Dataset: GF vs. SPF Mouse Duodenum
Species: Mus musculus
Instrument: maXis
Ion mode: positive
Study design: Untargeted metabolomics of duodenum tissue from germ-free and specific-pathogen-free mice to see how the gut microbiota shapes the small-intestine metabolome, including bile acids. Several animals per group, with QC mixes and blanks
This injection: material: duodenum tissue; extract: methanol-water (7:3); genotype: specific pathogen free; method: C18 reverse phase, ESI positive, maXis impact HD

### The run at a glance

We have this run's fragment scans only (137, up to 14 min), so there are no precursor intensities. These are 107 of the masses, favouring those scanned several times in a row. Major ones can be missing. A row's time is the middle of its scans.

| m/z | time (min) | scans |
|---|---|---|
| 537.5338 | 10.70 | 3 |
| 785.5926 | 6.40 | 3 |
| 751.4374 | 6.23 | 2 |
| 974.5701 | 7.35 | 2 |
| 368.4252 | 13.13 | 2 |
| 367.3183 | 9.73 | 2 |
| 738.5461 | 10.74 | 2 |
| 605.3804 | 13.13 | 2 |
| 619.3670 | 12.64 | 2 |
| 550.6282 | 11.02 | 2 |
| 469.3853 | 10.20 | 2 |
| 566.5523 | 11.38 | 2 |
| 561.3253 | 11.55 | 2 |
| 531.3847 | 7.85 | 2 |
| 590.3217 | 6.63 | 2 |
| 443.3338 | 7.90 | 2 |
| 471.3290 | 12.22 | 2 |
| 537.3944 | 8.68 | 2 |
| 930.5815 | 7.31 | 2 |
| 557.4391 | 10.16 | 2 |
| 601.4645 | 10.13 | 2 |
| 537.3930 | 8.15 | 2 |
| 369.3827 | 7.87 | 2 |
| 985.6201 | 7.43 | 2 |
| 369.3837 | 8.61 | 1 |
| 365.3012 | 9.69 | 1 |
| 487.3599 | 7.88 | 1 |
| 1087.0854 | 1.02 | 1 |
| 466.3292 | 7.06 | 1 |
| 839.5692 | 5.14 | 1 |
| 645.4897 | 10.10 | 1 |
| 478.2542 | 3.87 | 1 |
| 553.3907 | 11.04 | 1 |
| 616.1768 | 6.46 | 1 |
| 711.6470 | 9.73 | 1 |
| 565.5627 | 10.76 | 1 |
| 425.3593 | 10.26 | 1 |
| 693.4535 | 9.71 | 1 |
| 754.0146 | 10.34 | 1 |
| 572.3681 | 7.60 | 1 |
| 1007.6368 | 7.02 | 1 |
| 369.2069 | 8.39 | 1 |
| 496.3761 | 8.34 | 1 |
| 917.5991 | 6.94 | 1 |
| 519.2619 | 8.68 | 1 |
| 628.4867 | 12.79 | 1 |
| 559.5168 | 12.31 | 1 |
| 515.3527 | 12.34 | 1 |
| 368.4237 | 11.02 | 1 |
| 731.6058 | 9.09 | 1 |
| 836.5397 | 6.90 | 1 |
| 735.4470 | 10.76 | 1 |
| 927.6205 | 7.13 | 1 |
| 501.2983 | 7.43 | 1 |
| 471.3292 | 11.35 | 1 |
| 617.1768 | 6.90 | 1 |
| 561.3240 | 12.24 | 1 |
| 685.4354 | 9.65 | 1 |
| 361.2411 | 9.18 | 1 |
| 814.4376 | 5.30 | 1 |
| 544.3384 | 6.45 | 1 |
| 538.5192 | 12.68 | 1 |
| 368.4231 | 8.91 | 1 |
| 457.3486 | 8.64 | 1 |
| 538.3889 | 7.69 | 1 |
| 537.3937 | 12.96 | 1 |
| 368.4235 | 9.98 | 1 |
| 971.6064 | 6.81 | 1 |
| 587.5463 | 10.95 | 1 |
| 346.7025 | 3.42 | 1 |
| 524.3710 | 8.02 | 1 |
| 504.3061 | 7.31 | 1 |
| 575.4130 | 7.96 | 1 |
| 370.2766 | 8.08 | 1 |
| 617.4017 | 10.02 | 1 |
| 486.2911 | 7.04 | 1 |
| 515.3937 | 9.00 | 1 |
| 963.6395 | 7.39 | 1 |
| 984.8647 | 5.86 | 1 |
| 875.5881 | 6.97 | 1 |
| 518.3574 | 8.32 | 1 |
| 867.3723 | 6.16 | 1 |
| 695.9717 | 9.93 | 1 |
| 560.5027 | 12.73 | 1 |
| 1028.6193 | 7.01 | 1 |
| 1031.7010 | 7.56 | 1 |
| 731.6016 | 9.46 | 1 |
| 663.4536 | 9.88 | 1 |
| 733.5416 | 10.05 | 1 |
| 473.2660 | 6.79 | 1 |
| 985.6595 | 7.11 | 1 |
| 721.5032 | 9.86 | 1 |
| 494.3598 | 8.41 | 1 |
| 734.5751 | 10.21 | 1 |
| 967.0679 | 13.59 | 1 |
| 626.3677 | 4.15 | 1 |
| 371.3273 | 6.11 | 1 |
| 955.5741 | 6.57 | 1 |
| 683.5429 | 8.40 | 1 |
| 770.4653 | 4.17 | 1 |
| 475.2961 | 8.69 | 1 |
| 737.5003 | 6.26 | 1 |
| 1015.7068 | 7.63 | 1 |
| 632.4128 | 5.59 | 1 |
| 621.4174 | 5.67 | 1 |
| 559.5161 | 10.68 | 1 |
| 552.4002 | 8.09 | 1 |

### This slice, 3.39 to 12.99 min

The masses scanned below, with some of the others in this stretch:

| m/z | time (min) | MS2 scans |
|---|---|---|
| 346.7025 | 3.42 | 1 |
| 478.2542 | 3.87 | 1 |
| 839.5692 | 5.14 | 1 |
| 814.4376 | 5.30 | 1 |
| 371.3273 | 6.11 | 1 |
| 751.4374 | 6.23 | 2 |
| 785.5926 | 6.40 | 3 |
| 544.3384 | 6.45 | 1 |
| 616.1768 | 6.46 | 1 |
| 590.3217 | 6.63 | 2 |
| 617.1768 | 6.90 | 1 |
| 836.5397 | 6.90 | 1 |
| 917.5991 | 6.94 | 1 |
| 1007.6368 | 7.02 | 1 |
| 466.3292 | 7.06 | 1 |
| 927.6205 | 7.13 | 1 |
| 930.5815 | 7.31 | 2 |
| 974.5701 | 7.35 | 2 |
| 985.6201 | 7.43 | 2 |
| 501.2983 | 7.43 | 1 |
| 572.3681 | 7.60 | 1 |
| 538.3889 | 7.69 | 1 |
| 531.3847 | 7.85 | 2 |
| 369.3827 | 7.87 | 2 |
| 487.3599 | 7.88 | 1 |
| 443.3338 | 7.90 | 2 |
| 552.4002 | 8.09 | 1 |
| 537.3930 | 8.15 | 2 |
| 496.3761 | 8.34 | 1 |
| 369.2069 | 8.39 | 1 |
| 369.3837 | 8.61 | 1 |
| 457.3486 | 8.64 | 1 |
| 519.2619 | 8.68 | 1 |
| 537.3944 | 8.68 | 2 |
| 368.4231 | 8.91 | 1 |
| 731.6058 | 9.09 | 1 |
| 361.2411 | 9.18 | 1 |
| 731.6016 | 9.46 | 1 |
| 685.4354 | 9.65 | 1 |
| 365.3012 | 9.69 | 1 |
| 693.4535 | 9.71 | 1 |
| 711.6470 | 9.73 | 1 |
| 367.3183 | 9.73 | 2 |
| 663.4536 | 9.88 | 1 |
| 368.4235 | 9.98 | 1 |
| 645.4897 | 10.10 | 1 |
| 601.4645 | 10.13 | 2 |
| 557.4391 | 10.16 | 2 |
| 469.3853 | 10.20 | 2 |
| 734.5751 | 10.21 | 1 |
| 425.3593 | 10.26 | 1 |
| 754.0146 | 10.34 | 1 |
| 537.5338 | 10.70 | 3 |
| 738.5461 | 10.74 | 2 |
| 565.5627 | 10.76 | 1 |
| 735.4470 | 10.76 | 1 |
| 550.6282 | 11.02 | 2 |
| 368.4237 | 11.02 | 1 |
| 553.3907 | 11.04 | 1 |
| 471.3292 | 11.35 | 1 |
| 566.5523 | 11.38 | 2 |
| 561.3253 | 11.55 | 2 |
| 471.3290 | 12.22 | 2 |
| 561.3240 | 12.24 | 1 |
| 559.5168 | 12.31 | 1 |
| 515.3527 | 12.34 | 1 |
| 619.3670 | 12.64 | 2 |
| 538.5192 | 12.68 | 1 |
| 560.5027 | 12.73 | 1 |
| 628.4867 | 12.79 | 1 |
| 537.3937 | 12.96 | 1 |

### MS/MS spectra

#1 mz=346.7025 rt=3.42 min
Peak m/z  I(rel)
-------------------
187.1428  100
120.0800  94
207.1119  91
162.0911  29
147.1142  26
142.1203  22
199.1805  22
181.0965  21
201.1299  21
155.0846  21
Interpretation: No formula scored well. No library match.

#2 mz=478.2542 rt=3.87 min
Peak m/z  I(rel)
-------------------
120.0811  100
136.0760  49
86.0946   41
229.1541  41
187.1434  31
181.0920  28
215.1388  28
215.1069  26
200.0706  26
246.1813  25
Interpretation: Ion formula probably C24H36N3O7+.
Peak formulas, by exact mass: m/z 120.0811 C8H10N+; m/z 136.0760 C8H10NO+; m/z 187.1434 C9H19N2O2+; m/z 200.0706 C12H10NO2+; m/z 215.1069 C14H15O2+; m/z 215.1388 C10H19N2O3+; m/z 229.1541 C11H21N2O3+; m/z 246.1813 C11H24N3O3+

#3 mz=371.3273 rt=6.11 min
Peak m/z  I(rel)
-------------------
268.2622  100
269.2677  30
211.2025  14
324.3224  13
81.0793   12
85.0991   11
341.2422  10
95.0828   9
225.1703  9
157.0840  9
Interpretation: Ion formula C21H43N2O3+; adduct and structure open.
Peak formulas, by exact mass: m/z 268.2622 C17H34NO+

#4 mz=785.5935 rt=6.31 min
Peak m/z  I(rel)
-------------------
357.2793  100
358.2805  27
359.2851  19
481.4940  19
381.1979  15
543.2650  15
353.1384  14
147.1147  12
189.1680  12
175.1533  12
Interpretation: Ion formula probably C48H81O8+. Much of the strong signal is not assigned to this ion.

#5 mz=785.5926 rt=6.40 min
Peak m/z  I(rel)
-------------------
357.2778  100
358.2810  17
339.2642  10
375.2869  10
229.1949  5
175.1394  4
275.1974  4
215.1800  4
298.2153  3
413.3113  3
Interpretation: Ion formula probably C48H81O8+. A better scan would help confirm this.
Peak formulas, by exact mass: m/z 229.1949 C17H25+; m/z 357.2778 C24H37O2+

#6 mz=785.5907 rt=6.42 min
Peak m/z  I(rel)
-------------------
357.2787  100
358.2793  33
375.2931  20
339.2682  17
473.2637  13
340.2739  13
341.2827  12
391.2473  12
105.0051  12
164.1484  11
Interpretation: Ion formula C48H81O8+; adduct and structure open.
Peak formulas, by exact mass: m/z 339.2682 C24H35O+; m/z 341.2827 C24H37O+; m/z 357.2787 C24H37O2+; m/z 391.2473 C23H35O5+

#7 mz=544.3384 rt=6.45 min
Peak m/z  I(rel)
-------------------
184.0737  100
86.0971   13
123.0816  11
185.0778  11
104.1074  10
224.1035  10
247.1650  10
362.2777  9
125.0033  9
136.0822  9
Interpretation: LPC 20:4, C28H50NO7P, [M+H]+; lysophosphatidylcholine by its class-specific fragments.
Peak formulas, by exact mass: m/z 86.0971 C5H12N+; m/z 104.1074 C5H14NO+; m/z 184.0737 C5H15NO4P+

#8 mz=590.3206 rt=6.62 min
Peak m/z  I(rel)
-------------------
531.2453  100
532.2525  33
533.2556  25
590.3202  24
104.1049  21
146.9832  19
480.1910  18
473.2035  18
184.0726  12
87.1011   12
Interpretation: Ion formula probably C30H50NNaO7P+.

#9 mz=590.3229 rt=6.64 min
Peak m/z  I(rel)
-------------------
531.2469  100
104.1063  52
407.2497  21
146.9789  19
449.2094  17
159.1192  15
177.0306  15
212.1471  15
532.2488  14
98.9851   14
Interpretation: A weak lead: LPC 22:6, C30H50NO7P, [M+Na]+. A better scan would help confirm this.
Peak formulas, by exact mass: m/z 104.1063 C5H14NO+; m/z 449.2094 C24H34O6P+; m/z 531.2469 C27H41NaO7P+ (loss of C3H9N)

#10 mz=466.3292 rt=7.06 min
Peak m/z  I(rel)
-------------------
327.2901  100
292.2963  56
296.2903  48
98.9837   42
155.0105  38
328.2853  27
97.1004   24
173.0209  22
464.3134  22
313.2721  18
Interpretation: Fragments with one fitting formula: 97.1004 C7H13+. No formula scored well. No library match.

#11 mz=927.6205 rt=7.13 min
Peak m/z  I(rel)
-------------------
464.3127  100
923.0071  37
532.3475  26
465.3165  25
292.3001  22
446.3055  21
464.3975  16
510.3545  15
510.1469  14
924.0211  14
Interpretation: Ion formula probably C46H93N2O12P2+. Another ion of the same compound would help confirm this.
Peak formulas, by exact mass: m/z 292.3001 C20H38N+; m/z 446.3055 C30H40NO2+; m/z 464.3127 C23H47NO6P+; m/z 510.3545 C25H53NO7P+; m/z 532.3475 C27H50NO9+

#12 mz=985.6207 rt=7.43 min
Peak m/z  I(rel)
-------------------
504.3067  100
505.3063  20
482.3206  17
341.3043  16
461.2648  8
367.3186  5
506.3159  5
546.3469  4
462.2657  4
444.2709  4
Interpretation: Ion formula probably C46H96N2NaO14P2+.
Peak formulas, by exact mass: m/z 367.3186 C21H44NaO3+

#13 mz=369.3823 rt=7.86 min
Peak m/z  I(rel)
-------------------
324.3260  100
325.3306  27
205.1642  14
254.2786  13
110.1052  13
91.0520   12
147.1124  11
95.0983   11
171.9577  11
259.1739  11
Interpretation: Ion formula probably C23H49N2O+. A better scan would help confirm this.

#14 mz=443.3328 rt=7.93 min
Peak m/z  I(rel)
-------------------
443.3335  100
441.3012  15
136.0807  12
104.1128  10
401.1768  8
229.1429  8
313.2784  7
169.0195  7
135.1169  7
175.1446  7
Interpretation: Fragments with one fitting formula: 135.1169 C10H15+. No formula scored well. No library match.

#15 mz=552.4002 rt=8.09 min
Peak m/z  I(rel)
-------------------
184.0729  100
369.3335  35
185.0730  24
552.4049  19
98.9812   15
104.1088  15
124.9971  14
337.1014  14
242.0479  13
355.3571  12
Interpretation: Ion formula probably C28H59NO7P+.

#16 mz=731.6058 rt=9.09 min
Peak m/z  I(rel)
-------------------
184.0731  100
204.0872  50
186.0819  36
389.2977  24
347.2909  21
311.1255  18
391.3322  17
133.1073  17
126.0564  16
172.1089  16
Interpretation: [M+H]+ of SM 36:1;O2, C41H83N2O6P (rule-based lipid annotation). Sum composition; the individual chains are not resolved.
Peak formulas, by exact mass: m/z 184.0731 C5H15NO4P+

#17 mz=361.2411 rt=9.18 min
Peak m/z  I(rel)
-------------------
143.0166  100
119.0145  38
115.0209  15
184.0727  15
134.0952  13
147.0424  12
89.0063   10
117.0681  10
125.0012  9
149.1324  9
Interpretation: Ion formula probably C19H37O4S+.
Peak formulas, by exact mass: m/z 89.0063 C3H5OS+; m/z 115.0209 C5H7OS+; m/z 143.0166 C6H7O2S+; m/z 149.1324 C11H17+
Chance of each structure for C19H36O4S [M+H]+: 3-(3-oxo-3-tridecoxypropyl)sulfanylpropanoic acid, CCCCCCCCCCCCCOC(=O)CCSCCC(=O)O, p=25%; other, p=75%

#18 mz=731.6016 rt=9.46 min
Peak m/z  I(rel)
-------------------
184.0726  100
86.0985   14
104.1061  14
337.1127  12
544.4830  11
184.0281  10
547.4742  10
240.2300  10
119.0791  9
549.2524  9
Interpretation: sphingomyelin; SM 36:1;O2; C41H83N2O6P; [M+H]+. Sum composition; the individual chains are not resolved.
Peak formulas, by exact mass: m/z 104.1061 C5H14NO+; m/z 184.0726 C5H15NO4P+; m/z 544.4830 C32H67NO3P+

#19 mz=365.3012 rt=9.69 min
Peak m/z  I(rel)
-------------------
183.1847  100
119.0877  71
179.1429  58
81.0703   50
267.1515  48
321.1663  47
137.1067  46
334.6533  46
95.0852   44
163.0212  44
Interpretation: Fragments with one fitting formula: 137.1067 C8H13N2+, 95.0852 C7H11+, 81.0703 C6H9+. No formula scored well. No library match.

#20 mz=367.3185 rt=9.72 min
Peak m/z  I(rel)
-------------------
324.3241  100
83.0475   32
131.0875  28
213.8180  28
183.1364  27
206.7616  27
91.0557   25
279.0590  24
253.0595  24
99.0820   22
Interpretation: No formula scored well. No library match.

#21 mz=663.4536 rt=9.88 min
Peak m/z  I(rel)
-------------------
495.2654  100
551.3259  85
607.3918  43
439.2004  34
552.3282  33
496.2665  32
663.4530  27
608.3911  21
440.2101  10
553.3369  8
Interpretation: C42H63O4P, seen as [M+H]+. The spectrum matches Tris(2,4-di-tert-butylphenyl)phosphate, CC(C)(C)c1ccc(OP(=O)(Oc2ccc(C(C)(C)C)cc2C(C)(C)C)Oc2ccc(C(C)(C)C)cc2C(C)(C)C)c(C(C)(C)C)c1 (MSI level 2). Regioisomers cannot be ruled out by MS2.
Peak formulas, by exact mass: m/z 440.2101 C26H33O4P+•; m/z 495.2654 C30H40O4P+; m/z 551.3259 C34H48O4P+; m/z 607.3918 C38H56O4P+ (loss of C4H8); m/z 663.4530 C42H64O4P+ precursor

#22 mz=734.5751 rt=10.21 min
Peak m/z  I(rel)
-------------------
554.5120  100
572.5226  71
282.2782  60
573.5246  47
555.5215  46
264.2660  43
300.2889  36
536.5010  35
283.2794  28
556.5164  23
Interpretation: Likely formula C40H79NO10 ([M+H]+, ion C40H80NO10+).
Peak formulas, by exact mass: m/z 282.2782 C18H36NO+; m/z 300.2889 C18H38NO2+; m/z 554.5120 C34H68NO4+; m/z 572.5226 C34H70NO5+; m/z 573.5246 C38H69O3+

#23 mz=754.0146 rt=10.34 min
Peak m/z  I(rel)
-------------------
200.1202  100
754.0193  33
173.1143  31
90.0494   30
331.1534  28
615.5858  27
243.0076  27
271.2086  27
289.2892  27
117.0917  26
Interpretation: Fragments with one fitting formula: 117.0917 C6H13O2+. No formula scored well. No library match.

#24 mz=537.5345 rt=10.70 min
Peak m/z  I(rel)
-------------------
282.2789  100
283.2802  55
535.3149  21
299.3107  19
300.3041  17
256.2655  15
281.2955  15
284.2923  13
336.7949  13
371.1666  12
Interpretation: Ion formula probably C34H69N2O2+.

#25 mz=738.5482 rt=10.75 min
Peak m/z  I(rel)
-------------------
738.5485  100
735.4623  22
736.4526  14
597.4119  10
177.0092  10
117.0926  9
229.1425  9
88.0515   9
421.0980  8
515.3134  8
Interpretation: Ion formula C40H77NNaO9+; adduct and structure open. Another ion of the same compound would help confirm this.

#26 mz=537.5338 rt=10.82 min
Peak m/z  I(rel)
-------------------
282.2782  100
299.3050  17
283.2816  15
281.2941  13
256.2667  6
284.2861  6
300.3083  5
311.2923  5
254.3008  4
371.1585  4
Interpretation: Likely formula C34H68N2O2 ([M+H]+, ion C34H69N2O2+).
Peak formulas, by exact mass: m/z 281.2941 C18H37N2+; m/z 282.2782 C18H36NO+; m/z 299.3050 C18H39N2O+
Chance of each structure for C34H68N2O2 [M+H]+: N-[2-(hexadecanoylamino)ethyl]hexadecanamide, CCCCCCCCCCCCCCCC(=O)NCCNC(=O)CCCCCCCCCCCCCCC, p=31%; 2-hexyl-N-[2-(2-hexyldecanoylamino)ethyl]decanamide, CCCCCCCCC(CCCCCC)C(=O)NCCNC(=O)C(CCCCCC)CCCCCCCC, p=6%; other, p=63%

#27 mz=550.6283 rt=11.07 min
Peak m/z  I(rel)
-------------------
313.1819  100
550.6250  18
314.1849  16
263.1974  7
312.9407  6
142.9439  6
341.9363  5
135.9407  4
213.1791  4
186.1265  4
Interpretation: Ion formula probably C38H80N+. Much of the strong signal is not assigned to this ion.

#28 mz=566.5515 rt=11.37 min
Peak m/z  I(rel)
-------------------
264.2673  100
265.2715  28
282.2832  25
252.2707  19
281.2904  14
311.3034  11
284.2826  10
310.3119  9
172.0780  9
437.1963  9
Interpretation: Ion formula C36H72NO3+; adduct and structure open.

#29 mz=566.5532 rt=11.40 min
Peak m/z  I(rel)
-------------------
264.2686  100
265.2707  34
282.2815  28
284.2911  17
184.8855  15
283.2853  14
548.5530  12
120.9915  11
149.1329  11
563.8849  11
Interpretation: Ion formula C36H72NO3+; adduct and structure open. A better scan would help confirm this.

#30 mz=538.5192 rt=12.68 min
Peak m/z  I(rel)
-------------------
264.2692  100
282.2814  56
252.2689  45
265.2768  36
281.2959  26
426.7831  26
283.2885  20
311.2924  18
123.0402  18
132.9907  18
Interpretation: Likely formula C34H67NO3 ([M+H]+, ion C34H68NO3+). Much of the strong signal is not assigned to this ion.

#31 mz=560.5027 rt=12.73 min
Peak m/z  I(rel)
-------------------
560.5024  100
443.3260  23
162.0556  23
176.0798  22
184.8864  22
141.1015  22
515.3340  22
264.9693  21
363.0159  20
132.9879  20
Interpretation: Elutes with scan 30, and the two masses fit one molecule, C34H67NO3, as [M+H]+ there and [M+Na]+ here. The ion is then C34H67NNaO3+.

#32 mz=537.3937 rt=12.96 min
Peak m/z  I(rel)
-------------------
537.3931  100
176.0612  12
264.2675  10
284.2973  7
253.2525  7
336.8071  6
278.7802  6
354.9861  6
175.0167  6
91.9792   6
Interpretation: Ion formula probably C35H53O4+.

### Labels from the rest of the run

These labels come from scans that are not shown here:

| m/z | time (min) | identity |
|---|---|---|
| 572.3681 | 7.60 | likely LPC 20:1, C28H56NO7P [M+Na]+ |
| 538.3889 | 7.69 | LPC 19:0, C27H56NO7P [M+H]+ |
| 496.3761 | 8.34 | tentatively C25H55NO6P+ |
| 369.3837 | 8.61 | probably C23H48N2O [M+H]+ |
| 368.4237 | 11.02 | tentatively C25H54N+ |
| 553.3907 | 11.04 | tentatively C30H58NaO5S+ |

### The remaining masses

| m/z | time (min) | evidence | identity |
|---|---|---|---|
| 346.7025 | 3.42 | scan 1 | not assigned |
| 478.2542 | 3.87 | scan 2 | tentatively C24H36N3O7+ |
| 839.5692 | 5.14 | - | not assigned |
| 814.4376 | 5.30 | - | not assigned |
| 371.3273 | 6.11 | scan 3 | C21H43N2O3+ |
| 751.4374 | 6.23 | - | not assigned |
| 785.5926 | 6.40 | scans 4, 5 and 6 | tentatively C48H81O8+ (the spectrum may be mixed) |
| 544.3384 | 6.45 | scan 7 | LPC 20:4, C28H50NO7P [M+H]+ |
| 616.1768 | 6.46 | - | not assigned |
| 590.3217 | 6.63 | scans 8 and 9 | tentatively LPC 22:6, C30H50NO7P [M+Na]+ |
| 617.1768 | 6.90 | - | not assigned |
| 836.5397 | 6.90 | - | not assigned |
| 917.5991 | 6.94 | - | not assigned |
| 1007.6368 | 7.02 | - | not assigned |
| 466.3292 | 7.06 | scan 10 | not assigned |
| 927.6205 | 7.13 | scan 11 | tentatively C46H93N2O12P2+ |
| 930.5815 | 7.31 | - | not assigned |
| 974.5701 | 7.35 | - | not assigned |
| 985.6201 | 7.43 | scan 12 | tentatively C46H96N2NaO14P2+ |
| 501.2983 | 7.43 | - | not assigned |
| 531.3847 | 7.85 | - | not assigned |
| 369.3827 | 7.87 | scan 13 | tentatively C23H49N2O+ |
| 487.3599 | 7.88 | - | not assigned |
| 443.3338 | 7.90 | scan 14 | not assigned |
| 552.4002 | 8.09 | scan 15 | tentatively C28H59NO7P+ |
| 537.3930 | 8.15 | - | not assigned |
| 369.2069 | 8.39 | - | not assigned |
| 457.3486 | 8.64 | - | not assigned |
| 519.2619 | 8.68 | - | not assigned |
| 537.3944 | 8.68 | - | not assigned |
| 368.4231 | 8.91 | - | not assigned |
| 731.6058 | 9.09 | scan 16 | SM 36:1;O2, C41H83N2O6P [M+H]+ |
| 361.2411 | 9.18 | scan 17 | tentatively C19H37O4S+ |
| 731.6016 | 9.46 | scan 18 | SM 36:1;O2, C41H83N2O6P [M+H]+ |
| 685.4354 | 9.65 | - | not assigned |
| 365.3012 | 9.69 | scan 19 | not assigned |
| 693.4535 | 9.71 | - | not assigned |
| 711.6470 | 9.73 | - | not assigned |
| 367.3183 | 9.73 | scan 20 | not assigned |
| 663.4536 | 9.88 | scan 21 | putatively Tris(2,4-di-tert-butylphenyl)phosphate, C42H63O4P [M+H]+, usually a lab contaminant |
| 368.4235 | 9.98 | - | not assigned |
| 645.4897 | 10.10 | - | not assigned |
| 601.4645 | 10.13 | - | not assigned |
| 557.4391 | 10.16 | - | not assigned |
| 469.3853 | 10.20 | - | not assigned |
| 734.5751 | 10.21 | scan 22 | probably C40H79NO10 [M+H]+ |
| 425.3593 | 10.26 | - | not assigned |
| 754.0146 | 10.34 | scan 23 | not assigned |
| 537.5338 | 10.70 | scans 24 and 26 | probably C34H68N2O2 [M+H]+ |
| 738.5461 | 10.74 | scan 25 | probably C40H77NNaO9+ |
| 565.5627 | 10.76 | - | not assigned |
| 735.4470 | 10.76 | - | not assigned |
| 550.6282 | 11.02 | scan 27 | tentatively C38H80N+ (the spectrum may be mixed) |
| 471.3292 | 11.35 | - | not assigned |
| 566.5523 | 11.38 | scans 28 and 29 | probably C36H72NO3+ |
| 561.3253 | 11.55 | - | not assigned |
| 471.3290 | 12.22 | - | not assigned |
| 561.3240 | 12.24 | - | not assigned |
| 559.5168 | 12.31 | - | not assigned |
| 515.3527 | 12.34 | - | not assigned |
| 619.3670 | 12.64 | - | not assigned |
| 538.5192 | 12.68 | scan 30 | probably C34H67NO3 [M+H]+ (the spectrum may be mixed) |
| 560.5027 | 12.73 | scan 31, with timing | probably [M+Na]+ of the molecule that gives 538.5192 (C34H67NO3) |
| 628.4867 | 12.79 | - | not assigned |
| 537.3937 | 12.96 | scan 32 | tentatively C35H53O4+ |

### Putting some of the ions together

- At 12.68 min, 2 masses probably come from one molecule, C34H67NO3: 538.5192 [M+H]+ and 560.5027 [M+Na]+.